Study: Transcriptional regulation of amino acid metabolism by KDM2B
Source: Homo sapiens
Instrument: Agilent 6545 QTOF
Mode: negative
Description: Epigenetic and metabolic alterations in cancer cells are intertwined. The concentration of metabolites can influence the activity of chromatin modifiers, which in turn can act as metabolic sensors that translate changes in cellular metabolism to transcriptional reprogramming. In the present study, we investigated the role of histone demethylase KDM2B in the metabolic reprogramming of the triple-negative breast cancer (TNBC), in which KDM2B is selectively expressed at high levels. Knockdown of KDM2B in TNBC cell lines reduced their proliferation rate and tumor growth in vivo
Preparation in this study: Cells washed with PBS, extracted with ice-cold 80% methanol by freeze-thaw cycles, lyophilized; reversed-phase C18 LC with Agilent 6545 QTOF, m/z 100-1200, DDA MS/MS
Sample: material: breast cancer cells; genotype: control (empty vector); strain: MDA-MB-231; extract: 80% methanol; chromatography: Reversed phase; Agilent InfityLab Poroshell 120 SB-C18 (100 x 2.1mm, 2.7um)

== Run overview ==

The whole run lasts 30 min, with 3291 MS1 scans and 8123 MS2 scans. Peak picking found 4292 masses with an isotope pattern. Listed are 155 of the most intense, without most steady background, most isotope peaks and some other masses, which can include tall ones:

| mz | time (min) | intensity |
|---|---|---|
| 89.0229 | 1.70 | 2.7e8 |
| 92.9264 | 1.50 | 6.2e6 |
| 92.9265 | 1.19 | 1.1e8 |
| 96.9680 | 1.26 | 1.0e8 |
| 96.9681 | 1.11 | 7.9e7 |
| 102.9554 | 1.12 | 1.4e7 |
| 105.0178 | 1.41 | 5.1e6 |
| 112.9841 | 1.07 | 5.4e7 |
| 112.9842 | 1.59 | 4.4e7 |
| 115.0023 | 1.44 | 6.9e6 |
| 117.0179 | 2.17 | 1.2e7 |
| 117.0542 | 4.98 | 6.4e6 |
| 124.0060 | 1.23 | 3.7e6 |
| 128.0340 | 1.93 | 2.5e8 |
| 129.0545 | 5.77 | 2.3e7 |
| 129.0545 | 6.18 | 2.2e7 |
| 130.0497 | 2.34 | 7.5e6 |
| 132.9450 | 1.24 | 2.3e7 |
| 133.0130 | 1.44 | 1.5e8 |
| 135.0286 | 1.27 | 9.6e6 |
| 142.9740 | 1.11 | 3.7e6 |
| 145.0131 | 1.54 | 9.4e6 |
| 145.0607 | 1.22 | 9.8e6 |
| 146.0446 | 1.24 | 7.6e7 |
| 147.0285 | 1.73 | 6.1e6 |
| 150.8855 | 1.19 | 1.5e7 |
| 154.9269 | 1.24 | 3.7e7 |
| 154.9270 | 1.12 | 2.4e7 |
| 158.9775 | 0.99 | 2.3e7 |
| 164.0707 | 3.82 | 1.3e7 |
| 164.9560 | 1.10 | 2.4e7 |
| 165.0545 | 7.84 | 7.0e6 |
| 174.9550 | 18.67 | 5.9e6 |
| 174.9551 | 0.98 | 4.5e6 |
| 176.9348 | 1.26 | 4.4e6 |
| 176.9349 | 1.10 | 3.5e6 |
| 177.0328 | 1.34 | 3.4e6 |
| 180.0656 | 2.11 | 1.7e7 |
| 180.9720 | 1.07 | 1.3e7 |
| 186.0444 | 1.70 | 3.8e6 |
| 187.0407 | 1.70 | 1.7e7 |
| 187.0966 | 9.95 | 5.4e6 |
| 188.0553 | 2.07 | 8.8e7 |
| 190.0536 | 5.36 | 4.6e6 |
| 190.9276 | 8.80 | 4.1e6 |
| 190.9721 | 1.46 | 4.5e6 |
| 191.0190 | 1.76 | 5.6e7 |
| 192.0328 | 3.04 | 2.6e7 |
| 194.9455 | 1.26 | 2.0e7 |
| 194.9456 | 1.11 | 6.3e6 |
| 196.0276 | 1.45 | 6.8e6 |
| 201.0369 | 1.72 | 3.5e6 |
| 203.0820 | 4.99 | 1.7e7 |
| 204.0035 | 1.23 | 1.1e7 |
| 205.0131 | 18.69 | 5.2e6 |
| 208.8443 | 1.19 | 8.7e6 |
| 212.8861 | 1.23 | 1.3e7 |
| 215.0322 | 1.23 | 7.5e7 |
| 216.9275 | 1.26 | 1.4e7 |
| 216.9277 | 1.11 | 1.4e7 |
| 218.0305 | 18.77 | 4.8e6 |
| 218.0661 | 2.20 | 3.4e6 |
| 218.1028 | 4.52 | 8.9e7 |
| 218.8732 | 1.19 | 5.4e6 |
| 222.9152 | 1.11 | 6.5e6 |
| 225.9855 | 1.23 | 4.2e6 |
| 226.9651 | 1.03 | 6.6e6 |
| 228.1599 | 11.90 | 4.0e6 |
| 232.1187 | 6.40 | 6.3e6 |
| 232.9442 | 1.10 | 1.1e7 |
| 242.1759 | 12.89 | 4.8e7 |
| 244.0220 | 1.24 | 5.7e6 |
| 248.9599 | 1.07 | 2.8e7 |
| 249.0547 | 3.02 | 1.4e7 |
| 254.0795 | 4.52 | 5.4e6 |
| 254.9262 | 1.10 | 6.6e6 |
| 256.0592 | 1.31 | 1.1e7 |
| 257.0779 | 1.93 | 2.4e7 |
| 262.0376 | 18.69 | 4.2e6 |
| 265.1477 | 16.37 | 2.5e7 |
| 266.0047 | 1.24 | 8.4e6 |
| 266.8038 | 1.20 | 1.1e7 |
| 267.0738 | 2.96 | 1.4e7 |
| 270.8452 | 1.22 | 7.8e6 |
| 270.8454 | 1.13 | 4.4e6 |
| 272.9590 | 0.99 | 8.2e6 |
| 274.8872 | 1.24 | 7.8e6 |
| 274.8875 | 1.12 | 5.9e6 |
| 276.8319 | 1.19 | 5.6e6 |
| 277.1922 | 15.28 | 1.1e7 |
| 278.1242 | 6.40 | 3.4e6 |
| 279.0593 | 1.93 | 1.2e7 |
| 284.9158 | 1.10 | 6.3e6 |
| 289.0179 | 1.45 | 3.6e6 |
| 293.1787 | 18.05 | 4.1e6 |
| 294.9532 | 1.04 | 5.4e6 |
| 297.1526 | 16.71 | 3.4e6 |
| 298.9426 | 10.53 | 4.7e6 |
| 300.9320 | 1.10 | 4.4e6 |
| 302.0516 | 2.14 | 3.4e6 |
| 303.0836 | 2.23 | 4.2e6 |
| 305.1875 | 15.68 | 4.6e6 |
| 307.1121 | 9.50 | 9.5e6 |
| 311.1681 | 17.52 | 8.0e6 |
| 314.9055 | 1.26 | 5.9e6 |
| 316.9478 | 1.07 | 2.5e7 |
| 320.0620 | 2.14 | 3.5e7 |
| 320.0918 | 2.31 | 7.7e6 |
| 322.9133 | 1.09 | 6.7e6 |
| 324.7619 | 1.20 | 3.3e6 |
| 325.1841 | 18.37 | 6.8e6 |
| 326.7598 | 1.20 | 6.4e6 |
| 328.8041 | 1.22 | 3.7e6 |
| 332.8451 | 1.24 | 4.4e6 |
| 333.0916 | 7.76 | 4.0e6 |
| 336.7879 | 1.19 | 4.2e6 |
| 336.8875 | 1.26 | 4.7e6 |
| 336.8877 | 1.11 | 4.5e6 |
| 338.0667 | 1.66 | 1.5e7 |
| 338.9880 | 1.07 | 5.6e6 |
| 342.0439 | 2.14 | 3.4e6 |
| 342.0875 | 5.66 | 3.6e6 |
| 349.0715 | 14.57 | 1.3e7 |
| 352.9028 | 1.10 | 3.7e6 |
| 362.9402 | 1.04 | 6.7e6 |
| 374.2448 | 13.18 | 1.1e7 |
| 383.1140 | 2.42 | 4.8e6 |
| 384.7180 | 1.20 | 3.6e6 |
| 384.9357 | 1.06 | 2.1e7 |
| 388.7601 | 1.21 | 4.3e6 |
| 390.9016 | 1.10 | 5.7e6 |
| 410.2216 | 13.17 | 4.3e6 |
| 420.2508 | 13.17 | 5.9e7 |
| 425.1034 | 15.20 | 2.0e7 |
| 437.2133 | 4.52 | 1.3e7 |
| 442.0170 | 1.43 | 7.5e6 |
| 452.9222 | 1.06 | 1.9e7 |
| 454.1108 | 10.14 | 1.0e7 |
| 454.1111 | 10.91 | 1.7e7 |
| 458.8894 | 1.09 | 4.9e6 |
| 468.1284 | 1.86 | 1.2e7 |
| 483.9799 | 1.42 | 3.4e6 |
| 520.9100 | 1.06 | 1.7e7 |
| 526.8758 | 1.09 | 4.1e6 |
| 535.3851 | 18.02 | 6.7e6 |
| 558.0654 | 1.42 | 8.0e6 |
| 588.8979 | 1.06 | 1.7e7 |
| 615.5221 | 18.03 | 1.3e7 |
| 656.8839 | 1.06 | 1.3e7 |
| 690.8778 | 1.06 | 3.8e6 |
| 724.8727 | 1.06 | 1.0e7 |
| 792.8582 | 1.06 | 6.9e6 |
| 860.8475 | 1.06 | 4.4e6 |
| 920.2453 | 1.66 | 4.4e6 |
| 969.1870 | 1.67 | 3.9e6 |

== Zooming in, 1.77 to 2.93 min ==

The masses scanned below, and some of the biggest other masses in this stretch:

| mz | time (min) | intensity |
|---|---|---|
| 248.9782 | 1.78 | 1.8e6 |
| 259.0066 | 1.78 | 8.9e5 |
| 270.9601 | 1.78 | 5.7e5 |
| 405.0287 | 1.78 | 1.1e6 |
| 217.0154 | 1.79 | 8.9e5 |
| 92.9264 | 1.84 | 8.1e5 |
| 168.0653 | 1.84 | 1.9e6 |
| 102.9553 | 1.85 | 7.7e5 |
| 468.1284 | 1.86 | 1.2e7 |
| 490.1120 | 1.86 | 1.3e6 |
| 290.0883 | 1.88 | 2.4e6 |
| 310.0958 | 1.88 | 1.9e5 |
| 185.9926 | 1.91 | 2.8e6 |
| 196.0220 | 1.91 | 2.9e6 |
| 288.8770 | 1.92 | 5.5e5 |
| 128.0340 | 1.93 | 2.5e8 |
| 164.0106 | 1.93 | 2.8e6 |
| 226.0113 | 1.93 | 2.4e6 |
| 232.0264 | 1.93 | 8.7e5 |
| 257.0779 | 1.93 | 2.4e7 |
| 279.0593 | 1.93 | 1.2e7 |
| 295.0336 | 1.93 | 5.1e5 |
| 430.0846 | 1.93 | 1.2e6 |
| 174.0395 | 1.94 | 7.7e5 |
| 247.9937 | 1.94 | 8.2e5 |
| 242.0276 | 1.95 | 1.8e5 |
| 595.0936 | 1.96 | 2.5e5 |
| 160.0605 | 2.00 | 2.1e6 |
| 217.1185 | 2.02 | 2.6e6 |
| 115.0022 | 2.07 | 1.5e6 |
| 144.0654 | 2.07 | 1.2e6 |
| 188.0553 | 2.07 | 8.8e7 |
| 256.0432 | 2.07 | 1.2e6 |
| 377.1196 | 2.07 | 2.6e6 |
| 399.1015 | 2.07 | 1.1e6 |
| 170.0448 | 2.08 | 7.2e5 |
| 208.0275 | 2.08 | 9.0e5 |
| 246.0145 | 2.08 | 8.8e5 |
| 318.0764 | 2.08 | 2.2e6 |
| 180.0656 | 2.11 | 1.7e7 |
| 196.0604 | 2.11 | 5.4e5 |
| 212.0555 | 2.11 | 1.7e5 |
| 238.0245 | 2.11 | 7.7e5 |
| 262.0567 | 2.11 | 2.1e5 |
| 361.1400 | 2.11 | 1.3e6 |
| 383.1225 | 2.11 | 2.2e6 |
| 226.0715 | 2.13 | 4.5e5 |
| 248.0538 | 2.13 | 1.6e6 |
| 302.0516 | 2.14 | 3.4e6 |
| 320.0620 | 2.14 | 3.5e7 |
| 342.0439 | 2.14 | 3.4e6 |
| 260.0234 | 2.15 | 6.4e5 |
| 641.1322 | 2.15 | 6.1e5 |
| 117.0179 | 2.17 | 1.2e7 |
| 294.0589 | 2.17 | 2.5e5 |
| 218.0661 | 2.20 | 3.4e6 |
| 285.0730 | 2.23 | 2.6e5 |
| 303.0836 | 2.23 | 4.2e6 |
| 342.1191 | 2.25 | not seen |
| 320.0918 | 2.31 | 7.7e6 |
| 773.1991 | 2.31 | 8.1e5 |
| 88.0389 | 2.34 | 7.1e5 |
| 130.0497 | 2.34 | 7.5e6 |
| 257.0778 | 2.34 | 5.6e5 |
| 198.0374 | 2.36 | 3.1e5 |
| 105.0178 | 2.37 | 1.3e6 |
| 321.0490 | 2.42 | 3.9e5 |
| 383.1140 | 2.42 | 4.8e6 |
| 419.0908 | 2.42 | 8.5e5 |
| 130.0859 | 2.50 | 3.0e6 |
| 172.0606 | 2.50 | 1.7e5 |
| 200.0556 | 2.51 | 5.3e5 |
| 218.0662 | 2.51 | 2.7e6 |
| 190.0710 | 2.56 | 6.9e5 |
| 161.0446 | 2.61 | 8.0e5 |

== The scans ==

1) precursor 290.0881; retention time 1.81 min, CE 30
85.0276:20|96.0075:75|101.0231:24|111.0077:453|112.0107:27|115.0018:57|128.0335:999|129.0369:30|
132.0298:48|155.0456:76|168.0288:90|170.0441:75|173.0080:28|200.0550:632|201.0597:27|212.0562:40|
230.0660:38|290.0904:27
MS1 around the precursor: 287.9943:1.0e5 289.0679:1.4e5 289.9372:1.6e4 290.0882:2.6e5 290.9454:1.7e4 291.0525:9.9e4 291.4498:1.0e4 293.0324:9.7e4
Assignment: Likely formula C11H17NO8 ([M-H]-, ion C11H16NO8-).
Annotated peaks:
  96.0075 C4H2NO2-
  111.0077 C5H3O3-
  115.0018 C4H3O4-
  128.0335 C5H6NO3-
  132.0298 C4H6NO4-
  168.0288 C7H6NO4-
  170.0441 C7H8NO4-
  200.0550 C8H10NO5-
Structure candidates for C11H17NO8 [M-H]-, most likely first:
  N-Fructosyl pyroglutamate, O=C(O)C1CCC(=O)N1CC1(O)OC(CO)C(O)C1O (0.06)
  O=CC(O)C(O)C(O)C(O)COC(=O)C1CCC(=O)N1 (0.05)
  other (0.89)

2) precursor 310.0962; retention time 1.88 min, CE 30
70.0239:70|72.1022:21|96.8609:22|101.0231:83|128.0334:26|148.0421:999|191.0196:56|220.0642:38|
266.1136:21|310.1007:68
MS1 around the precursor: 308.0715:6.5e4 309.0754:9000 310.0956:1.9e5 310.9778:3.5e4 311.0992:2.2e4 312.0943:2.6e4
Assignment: Likely formula C11H21NO7S ([M-H]-, ion C11H20NO7S-).
Annotated peaks:
  101.0231 C4H5O3-
  148.0421 C5H10NO2S-

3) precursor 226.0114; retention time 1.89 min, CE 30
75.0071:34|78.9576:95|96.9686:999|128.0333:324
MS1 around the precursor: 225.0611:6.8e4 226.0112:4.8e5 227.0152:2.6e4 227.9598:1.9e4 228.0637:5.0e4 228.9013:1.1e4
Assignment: The ion is C5H9NO7P-.
Annotated peaks:
  78.9576 O3P-
  96.9686 H2O4P-
  128.0333 C5H6NO3-

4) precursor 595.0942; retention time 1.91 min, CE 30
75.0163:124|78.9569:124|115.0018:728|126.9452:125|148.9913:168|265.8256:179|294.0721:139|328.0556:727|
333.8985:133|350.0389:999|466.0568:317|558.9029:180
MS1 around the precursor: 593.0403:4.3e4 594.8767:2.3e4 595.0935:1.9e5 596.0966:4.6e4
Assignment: Unknown.

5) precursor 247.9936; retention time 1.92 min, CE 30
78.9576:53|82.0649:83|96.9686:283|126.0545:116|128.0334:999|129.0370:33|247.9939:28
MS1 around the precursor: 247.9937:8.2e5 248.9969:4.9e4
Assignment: Likely formula C5H10NO7P ([M+Na-2H]-, ion C5H8NNaO7P-). Another ion of the same compound would help confirm this.
Annotated peaks:
  78.9576 O3P-
  96.9686 H2O4P-
  128.0334 C5H6NO3-
  247.9939 C5H8NNaO7P- precursor

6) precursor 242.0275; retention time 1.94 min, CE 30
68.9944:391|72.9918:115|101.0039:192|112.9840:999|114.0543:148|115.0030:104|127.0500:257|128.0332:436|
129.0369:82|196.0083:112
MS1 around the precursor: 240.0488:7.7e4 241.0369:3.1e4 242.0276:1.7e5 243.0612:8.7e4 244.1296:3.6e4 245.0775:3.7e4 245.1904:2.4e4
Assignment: Mass differences fit C5H7NO3 to 112.9840.

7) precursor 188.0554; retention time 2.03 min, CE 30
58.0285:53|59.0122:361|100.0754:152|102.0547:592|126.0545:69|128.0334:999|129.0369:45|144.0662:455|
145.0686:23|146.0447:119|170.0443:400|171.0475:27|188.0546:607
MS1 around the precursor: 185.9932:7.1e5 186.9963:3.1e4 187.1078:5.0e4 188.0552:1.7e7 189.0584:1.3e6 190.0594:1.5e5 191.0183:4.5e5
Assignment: Level 2: N-acetyl-dl-glutamic acid | C7H11NO5 | [M-H]- | CC(=O)NC(CCC(=O)O)C(=O)O.
Annotated peaks:
  58.0285 C2H4NO-
  100.0754 C5H10NO-
  102.0547 C4H8NO2-
  126.0545 C6H8NO2-
  128.0334 C5H6NO3-
  144.0662 C6H10NO3-
  146.0447 C5H8NO4-
  170.0443 C7H8NO4-
  188.0546 C7H10NO5- precursor

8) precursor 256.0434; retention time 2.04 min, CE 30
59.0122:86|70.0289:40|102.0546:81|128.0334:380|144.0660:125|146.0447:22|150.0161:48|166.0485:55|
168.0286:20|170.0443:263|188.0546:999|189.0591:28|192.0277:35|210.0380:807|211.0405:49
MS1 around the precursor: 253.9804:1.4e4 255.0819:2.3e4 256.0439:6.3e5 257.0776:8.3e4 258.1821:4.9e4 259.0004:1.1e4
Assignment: Elutes with scan 7, and the two masses fit one molecule, C7H11NO5, as [M-H]- there and [M-H+HCOONa]- here. The ion is then C8H11NNaO7-.
Annotated peaks:
  102.0546 C4H8NO2-
  128.0334 C5H6NO3-
  144.0660 C6H10NO3-
  150.0161 C5H5NNaO3-
  170.0443 C7H8NO4-
  188.0546 C7H10NO5-

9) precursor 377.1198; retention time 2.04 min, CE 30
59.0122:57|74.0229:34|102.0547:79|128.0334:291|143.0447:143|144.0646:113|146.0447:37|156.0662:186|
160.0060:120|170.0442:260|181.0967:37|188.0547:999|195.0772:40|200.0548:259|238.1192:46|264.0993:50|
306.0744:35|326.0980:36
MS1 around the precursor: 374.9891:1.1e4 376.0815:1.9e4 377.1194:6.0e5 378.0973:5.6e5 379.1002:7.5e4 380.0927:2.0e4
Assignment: The ion is C14H21N2O10-. Class: Carboxylic acids and derivatives.
Annotated peaks:
  102.0547 C4H8NO2-
  128.0334 C5H6NO3-
  143.0447 C5H7N2O3-
  144.0646 C6H10NO3-
  156.0662 C7H10NO3-
  170.0442 C7H8NO4-
  188.0547 C7H10NO5-
  200.0548 C8H10NO5-

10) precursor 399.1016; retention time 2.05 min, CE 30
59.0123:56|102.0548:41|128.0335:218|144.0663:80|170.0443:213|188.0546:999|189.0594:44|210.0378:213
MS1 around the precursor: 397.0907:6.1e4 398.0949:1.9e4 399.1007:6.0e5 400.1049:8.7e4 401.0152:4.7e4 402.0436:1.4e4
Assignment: The ion is C14H20N2NaO10-. Another ion of the same compound would help confirm this.
Annotated peaks:
  102.0548 C4H8NO2-
  128.0335 C5H6NO3-
  144.0663 C6H10NO3-
  170.0443 C7H8NO4-
  188.0546 C7H10NO5-

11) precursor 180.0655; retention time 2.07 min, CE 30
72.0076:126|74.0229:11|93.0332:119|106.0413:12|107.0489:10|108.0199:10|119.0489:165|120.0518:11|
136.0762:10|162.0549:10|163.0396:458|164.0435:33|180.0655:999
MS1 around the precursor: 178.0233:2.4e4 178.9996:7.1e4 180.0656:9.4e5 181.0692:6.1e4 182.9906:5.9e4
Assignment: [M-H]-, C9H11NO3, NC(Cc1ccc(O)cc1)C(=O)O, Tyrosine [level 2].
Annotated peaks:
  72.0076 C2H2NO2-
  93.0332 C6H5O-
  107.0489 C7H7O-
  119.0489 C8H7O-
  136.0762 C8H10NO-
  162.0549 C9H8NO2-
  163.0396 C9H7O3-
  180.0655 C9H10NO3- precursor

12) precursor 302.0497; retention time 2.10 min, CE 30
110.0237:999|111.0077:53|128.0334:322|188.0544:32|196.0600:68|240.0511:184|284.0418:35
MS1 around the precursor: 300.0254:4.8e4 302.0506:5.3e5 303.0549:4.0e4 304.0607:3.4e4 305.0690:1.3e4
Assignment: The ion is C11H12NO9-.
Annotated peaks:
  110.0237 C5H4NO2-
  111.0077 C5H3O3-
  128.0334 C5H6NO3-
  196.0600 C9H10NO4-

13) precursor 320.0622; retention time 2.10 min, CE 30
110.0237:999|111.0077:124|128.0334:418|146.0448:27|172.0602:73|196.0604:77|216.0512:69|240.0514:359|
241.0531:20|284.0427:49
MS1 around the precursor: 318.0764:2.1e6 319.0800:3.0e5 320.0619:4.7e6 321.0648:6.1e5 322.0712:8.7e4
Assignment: The ion is C11H14NO10-. Another ion of the same compound would help confirm this.
Annotated peaks:
  110.0237 C5H4NO2-
  111.0077 C5H3O3-
  128.0334 C5H6NO3-
  172.0602 C7H10NO4-
  196.0604 C9H10NO4-

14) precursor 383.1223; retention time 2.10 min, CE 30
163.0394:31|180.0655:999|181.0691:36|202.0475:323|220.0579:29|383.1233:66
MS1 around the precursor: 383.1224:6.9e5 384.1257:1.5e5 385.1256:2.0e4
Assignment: The ion is C18H20N2NaO6-. Another ion of the same compound would help confirm this.
Annotated peaks:
  180.0655 C9H10NO3-
  202.0475 C9H9NNaO3-
  383.1233 C18H20N2NaO6- precursor

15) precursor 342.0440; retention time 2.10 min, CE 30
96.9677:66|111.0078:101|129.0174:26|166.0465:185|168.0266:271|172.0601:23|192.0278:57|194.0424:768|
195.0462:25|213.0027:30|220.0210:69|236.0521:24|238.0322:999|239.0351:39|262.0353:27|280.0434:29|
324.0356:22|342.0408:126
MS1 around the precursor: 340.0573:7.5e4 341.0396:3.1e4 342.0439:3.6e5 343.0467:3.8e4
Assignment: Elutes with scan 13, and together they fit one molecule, C11H15NO10, as [M-H]- there and [M+Na-2H]- here. So this ion is probably C11H13NNaO10-.
Annotated peaks:
  111.0078 C5H3O3-
  166.0465 C6H9NNaO3-
  168.0266 C5H7NNaO4-
  192.0278 C9H6NO4-
  194.0424 C7H9NNaO4-
  220.0210 C8H7NNaO5-
  238.0322 C8H9NNaO6-
  342.0408 C11H13NNaO10- precursor

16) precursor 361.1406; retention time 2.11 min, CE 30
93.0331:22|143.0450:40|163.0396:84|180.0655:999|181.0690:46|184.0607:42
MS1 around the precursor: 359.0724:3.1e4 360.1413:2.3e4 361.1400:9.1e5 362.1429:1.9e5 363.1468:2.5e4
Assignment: The ion is C18H21N2O6-. Class: Carboxylic acids and derivatives.
Annotated peaks:
  143.0450 C5H7N2O3-
  163.0396 C9H7O3-
  180.0655 C9H10NO3-
  184.0607 C8H10NO4-

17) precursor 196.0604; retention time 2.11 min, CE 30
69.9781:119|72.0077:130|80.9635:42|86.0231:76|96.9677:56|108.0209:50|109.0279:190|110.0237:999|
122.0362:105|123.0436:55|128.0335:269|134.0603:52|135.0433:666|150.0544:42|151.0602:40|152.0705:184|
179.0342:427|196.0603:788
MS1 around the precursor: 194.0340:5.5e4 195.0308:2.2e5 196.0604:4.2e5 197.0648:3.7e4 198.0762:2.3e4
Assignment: The ion is C9H10NO4-. Class: Carboxylic acids and derivatives.
Annotated peaks:
  72.0077 C2H2NO2-
  86.0231 C3H4NO2-
  109.0279 C6H5O2-
  110.0237 C5H4NO2-
  122.0362 C7H6O2-•
  123.0436 C7H7O2-
  128.0335 C5H6NO3-
  134.0603 C8H8NO-
  135.0433 C8H7O2-
  150.0544 C8H8NO2-
  152.0705 C8H10NO2-
  179.0342 C9H7O4-
  196.0603 C9H10NO4- precursor

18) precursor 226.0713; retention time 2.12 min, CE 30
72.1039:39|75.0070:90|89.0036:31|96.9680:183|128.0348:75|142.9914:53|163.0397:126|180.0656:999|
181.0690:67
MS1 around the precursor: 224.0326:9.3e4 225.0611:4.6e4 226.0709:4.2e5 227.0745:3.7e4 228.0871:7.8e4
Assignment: Elutes with scan 11, and together they fit one molecule, C9H11NO3, as [M-H]- there and [M+HCOO]- here. That would make the ion C10H12NO5-.
Annotated peaks:
  128.0348 C5H6NO3-
  163.0397 C9H7O3-
  180.0656 C9H10NO3-

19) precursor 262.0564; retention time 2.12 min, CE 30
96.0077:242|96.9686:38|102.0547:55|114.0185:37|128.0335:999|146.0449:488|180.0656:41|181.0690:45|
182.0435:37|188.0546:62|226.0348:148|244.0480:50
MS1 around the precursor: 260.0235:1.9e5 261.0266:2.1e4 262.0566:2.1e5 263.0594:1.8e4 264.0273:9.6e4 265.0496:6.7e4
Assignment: Likely formula C9H13NO8 ([M-H]-, ion C9H12NO8-).
Annotated peaks:
  96.0077 C4H2NO2-
  102.0547 C4H8NO2-
  128.0335 C5H6NO3-
  146.0449 C5H8NO4-
  188.0546 C7H10NO5-
  226.0348 C9H8NO6-

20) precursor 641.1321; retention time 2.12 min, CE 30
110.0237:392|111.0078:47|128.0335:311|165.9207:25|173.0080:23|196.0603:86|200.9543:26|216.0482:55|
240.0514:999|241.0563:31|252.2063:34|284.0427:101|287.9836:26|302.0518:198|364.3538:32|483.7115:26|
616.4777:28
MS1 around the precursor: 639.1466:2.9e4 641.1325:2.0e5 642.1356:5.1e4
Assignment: Comes out with scan 13, and together they fit one molecule, C11H15NO10, as [M-H]- there and [2M-H]- here. So this ion is probably C22H29N2O20-.
Annotated peaks:
  110.0237 C5H4NO2-
  111.0078 C5H3O3-
  128.0335 C5H6NO3-
  196.0603 C9H10NO4-
  240.0514 C13H8N2O3-•
  284.0427 C14H8N2O5-•
  302.0518 C14H10N2O6-•

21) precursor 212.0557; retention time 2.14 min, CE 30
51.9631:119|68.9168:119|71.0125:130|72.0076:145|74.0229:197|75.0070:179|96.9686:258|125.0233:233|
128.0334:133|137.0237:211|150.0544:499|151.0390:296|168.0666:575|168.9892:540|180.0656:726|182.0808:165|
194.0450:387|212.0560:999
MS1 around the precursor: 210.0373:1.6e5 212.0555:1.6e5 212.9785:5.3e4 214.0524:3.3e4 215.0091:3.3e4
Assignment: Likely formula C9H11NO5 ([M-H]-, ion C9H10NO5-).

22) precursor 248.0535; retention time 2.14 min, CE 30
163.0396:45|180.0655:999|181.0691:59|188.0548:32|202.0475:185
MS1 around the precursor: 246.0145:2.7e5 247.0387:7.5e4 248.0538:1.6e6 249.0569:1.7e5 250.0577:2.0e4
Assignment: Comes out with scan 11, and together they fit one molecule, C9H11NO3, as [M-H]- there and [M-H+HCOONa]- here. That would make the ion C10H11NNaO5-.
Annotated peaks:
  163.0396 C9H7O3-
  180.0655 C9H10NO3-
  202.0475 C9H9NNaO3-

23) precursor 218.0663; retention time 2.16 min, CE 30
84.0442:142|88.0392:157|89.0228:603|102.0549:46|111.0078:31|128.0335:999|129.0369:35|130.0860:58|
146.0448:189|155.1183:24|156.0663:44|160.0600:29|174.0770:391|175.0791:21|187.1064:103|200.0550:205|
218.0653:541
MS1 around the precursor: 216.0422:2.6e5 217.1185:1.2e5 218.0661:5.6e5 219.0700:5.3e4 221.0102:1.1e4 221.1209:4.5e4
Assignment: Mass differences fit H2O to 200.0550, C5H7NO3 to 89.0228.

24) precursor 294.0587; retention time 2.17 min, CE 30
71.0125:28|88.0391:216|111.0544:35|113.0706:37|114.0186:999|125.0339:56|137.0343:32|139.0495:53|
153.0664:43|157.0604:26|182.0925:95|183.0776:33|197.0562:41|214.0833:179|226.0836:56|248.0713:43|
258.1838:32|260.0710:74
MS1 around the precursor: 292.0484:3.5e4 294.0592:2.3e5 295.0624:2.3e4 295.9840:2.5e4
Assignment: The ion is C9H16N3O4S2-.
Annotated peaks:
  88.0391 C3H6NO2-
  114.0186 C4H4NO3-
  125.0339 C5H5N2O2-
  139.0495 C6H7N2O2-
  153.0664 C7H9N2O2-
  182.0925 C8H12N3O2-

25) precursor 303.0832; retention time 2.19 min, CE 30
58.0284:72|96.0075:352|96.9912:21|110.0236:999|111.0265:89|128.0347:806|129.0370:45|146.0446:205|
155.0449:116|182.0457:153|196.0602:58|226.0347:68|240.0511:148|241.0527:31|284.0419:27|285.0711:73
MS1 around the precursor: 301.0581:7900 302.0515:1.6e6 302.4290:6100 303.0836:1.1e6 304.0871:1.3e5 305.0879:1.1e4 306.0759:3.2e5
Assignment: [M-H]- of C11H16N2O8; probably spaglumic acid, CC(=O)NC(CC(=O)O)C(=O)NC(CCC(=O)O)C(=O)O or a near isomer. Class: Carboxylic acids and derivatives.
Annotated peaks:
  58.0284 C2H4NO-
  96.0075 C4H2NO2-
  110.0236 C5H4NO2-
  128.0347 C5H6NO3-
  146.0446 C5H8NO4-
  155.0449 C6H7N2O3-
  196.0602 C9H10NO4-
  226.0347 C9H8NO6-
  285.0711 C11H13N2O7-

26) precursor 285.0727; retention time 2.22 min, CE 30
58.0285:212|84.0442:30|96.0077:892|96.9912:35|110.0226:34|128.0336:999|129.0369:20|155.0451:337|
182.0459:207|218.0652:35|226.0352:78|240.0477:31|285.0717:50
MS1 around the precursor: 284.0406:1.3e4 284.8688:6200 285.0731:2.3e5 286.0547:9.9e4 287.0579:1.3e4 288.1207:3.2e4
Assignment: Elutes with scan 25, and together they fit one molecule, C11H16N2O8, as [M-H]- there and [M-H-H2O]- here. So this ion is probably C11H13N2O7-.
Annotated peaks:
  58.0285 C2H4NO-
  96.0077 C4H2NO2-
  128.0336 C5H6NO3-
  155.0451 C6H7N2O3-
  285.0717 C11H13N2O7- precursor

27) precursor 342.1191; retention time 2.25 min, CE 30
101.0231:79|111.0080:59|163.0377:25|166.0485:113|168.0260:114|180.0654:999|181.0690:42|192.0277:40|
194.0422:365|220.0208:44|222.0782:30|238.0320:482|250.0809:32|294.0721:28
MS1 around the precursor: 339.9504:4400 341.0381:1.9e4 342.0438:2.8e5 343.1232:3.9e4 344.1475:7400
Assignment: Likely formula C15H21NO8 ([M-H]-, ion C15H20NO8-).
Annotated peaks:
  101.0231 C4H5O3-
  111.0080 C5H3O3-
  180.0654 C9H10NO3-
Structure candidates for C15H21NO8 [M-H]-, most likely first:
  beta-Glucopyranosyl-O-tyrosine, NC(Cc1ccc(OC2OC(CO)C(O)C(O)C2O)cc1)C(=O)O (0.13)
  NC(Cc1ccc(O)cc1)C(=O)OC1OC(CO)C(O)C(O)C1O (in silico) (0.04)
  NC(Cc1ccc(O)cc1)C(=O)OC(C=O)C(O)C(O)C(O)CO (0.03)
  other (0.80)

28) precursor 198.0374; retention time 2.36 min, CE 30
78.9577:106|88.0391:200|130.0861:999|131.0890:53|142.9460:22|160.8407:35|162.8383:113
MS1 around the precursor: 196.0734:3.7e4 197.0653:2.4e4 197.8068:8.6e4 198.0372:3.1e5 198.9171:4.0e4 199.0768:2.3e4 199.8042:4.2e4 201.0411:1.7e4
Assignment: Not annotated.

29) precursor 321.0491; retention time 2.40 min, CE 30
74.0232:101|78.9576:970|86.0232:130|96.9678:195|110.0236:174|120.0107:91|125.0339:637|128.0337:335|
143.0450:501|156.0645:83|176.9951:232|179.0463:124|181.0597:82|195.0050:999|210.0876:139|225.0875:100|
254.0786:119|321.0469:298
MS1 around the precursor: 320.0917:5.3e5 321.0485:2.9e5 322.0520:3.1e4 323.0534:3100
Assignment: The ion is C10H14N2O8P-.
Annotated peaks:
  74.0232 C2H4NO2-
  78.9576 O3P-
  86.0232 C3H4NO2-
  110.0236 C5H4NO2-
  125.0339 C5H5N2O2-
  128.0337 C5H6NO3-
  143.0450 C5H7N2O3-
  156.0645 C7H10NO3-
  176.9951 C5H6O5P-
  179.0463 C6H12O4P-
  181.0597 C8H9N2O3-
  195.0050 C5H8O6P-
  321.0469 C10H14N2O8P- precursor

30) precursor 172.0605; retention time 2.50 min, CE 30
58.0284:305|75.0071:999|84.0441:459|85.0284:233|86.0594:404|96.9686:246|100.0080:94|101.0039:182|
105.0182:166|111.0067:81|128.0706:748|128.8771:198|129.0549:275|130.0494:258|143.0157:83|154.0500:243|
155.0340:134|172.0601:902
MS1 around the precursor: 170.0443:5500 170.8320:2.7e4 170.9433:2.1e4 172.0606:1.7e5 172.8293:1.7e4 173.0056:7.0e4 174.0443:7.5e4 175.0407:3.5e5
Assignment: Best ion formula, uncertain: C7H10NO4-. Another ion of the same compound would help confirm this.
Annotated peaks:
  58.0284 C2H4NO-
  84.0441 C4H6NO-
  85.0284 C4H5O2-
  105.0182 C3H5O4-
  128.0706 C6H10NO2-
  129.0549 C6H9O3-
  130.0494 C5H8NO3-
  154.0500 C7H8NO3-
  155.0340 C7H7O4-
  172.0601 C7H10NO4- precursor

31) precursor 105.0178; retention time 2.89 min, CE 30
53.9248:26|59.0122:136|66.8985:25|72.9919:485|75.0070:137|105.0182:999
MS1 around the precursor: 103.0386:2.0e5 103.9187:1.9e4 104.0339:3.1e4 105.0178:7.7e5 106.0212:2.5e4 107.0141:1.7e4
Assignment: Mass differences fit CH2O to 75.0070, CH4O to 72.9919, CH2O2 to 59.0122.

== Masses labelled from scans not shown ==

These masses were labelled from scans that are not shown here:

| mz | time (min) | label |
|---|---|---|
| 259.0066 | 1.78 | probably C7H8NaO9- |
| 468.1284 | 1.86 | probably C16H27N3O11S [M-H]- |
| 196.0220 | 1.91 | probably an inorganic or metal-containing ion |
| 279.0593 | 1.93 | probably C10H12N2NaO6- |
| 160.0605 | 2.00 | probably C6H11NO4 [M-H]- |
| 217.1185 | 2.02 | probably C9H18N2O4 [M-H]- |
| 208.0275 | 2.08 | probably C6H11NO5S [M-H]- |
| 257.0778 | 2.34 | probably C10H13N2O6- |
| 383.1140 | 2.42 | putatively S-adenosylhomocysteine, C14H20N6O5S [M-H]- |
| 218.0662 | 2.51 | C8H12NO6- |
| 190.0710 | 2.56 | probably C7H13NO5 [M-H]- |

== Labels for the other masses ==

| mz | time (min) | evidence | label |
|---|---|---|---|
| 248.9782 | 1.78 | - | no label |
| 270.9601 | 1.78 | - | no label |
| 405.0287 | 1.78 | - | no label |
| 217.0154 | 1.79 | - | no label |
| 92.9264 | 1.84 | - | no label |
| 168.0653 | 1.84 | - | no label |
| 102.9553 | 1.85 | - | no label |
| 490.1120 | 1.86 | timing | probably [M+Na-2H]- of the molecule that gives 468.1284 (C16H27N3O11S) |
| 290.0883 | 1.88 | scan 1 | probably C11H17NO8 [M-H]- |
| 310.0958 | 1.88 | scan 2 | probably C11H21NO7S [M-H]- |
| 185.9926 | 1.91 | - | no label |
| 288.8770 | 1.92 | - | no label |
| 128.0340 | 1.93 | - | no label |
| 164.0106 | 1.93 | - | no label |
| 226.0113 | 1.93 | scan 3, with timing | probably [M-H]- of the molecule that gives 247.9937 (C5H10NO7P) |
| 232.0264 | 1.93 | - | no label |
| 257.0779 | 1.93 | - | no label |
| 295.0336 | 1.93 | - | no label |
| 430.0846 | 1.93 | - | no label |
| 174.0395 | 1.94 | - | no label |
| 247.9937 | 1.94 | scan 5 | probably C5H10NO7P [M+Na-2H]- |
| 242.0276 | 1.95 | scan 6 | no label |
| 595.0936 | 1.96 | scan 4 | no label |
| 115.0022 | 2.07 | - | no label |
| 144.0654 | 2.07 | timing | probably an in-source fragment of the molecule that gives 377.1196 (C14H21N2O10-) |
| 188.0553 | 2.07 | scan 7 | putatively N-acetyl-dl-glutamic acid, C7H11NO5 [M-H]- |
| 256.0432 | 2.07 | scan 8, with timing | probably [M-H+HCOONa]- of the molecule that gives 188.0553 (putatively N-acetyl-dl-glutamic acid) |
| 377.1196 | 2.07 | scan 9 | C14H21N2O10- |
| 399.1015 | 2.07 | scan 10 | probably C14H20N2NaO10- |
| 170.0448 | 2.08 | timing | probably [M-H-H2O]- of the molecule that gives 188.0553 (putatively N-acetyl-dl-glutamic acid) |
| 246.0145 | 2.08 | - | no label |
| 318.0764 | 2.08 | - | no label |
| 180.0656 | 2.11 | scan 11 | putatively Tyrosine, C9H11NO3 [M-H]- |
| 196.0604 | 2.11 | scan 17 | C9H10NO4- |
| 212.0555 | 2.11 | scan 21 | probably C9H11NO5 [M-H]- |
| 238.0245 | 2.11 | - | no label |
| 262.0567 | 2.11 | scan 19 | probably C9H13NO8 [M-H]- |
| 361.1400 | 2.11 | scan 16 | C18H21N2O6- |
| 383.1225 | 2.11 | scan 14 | probably C18H20N2NaO6- |
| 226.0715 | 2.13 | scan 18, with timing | probably [M+HCOO]- of the molecule that gives 180.0656 (putatively Tyrosine) |
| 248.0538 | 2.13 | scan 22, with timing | probably [M-H+HCOONa]- of the molecule that gives 180.0656 (putatively Tyrosine) |
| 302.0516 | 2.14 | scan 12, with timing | probably [M-H-H2O]- of the molecule that gives 641.1322 (C11H15NO10) |
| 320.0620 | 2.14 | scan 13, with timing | probably [M-H]- of the molecule that gives 342.0439 (C11H15NO10) |
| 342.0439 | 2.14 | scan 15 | probably C11H15NO10 [M+Na-2H]- |
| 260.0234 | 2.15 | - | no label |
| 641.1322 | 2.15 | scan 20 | probably C11H15NO10 [2M-H]- |
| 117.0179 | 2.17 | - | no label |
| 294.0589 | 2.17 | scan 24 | C9H16N3O4S2- |
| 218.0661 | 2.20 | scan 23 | no label |
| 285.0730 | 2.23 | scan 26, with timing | probably [M-H-H2O]- of the molecule that gives 303.0836 (likely spaglumic acid or an isomer) |
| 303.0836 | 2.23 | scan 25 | likely spaglumic acid or an isomer, C11H16N2O8 [M-H]- |
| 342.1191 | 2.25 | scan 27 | probably C15H21NO8 [M-H]- (not in the survey scan, so doubtful) |
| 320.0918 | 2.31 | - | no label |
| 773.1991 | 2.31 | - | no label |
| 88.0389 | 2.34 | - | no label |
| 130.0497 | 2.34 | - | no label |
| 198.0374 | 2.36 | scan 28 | no label |
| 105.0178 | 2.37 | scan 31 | no label |
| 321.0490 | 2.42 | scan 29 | C10H14N2O8P- |
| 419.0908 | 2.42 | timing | probably [M+Cl]- of the molecule that gives 383.1140 (putatively S-adenosylhomocysteine) |
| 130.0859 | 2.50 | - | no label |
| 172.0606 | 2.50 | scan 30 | tentatively C7H10NO4- |
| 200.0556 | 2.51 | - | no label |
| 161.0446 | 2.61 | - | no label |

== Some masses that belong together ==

- At 1.86 min, 2 masses probably come from one molecule, C16H27N3O11S: 468.1284 [M-H]- and 490.1120 [M+Na-2H]-.
- At 1.94 min, 2 masses probably come from one molecule, C5H10NO7P: 247.9937 [M+Na-2H]- and 226.0113 [M-H]-.
- At 2.07 min, 3 masses probably come from one molecule, putatively N-acetyl-dl-glutamic acid (C7H11NO5): 188.0553 [M-H]-, 256.0432 [M-H+HCOONa]- and 170.0448 [M-H-H2O]-.
- At 2.11 min, 3 masses probably come from one molecule, putatively Tyrosine (C9H11NO3): 180.0656 [M-H]-, 226.0715 [M+HCOO]- and 248.0538 [M-H+HCOONa]-.
- At 2.14 min, 2 masses probably come from one molecule, C11H15NO10: 342.0439 [M+Na-2H]- and 320.0620 [M-H]-.
- At 2.15 min, 2 masses probably come from one molecule, C11H15NO10: 641.1322 [2M-H]- and 302.0516 [M-H-H2O]-.
- At 2.23 min, 2 masses probably come from one molecule, likely spaglumic acid or an isomer (C11H16N2O8): 303.0836 [M-H]- and 285.0730 [M-H-H2O]-.
- At 2.42 min, 2 masses probably come from one molecule, putatively S-adenosylhomocysteine (C14H20N6O5S): 383.1140 [M-H]- and 419.0908 [M+Cl]-.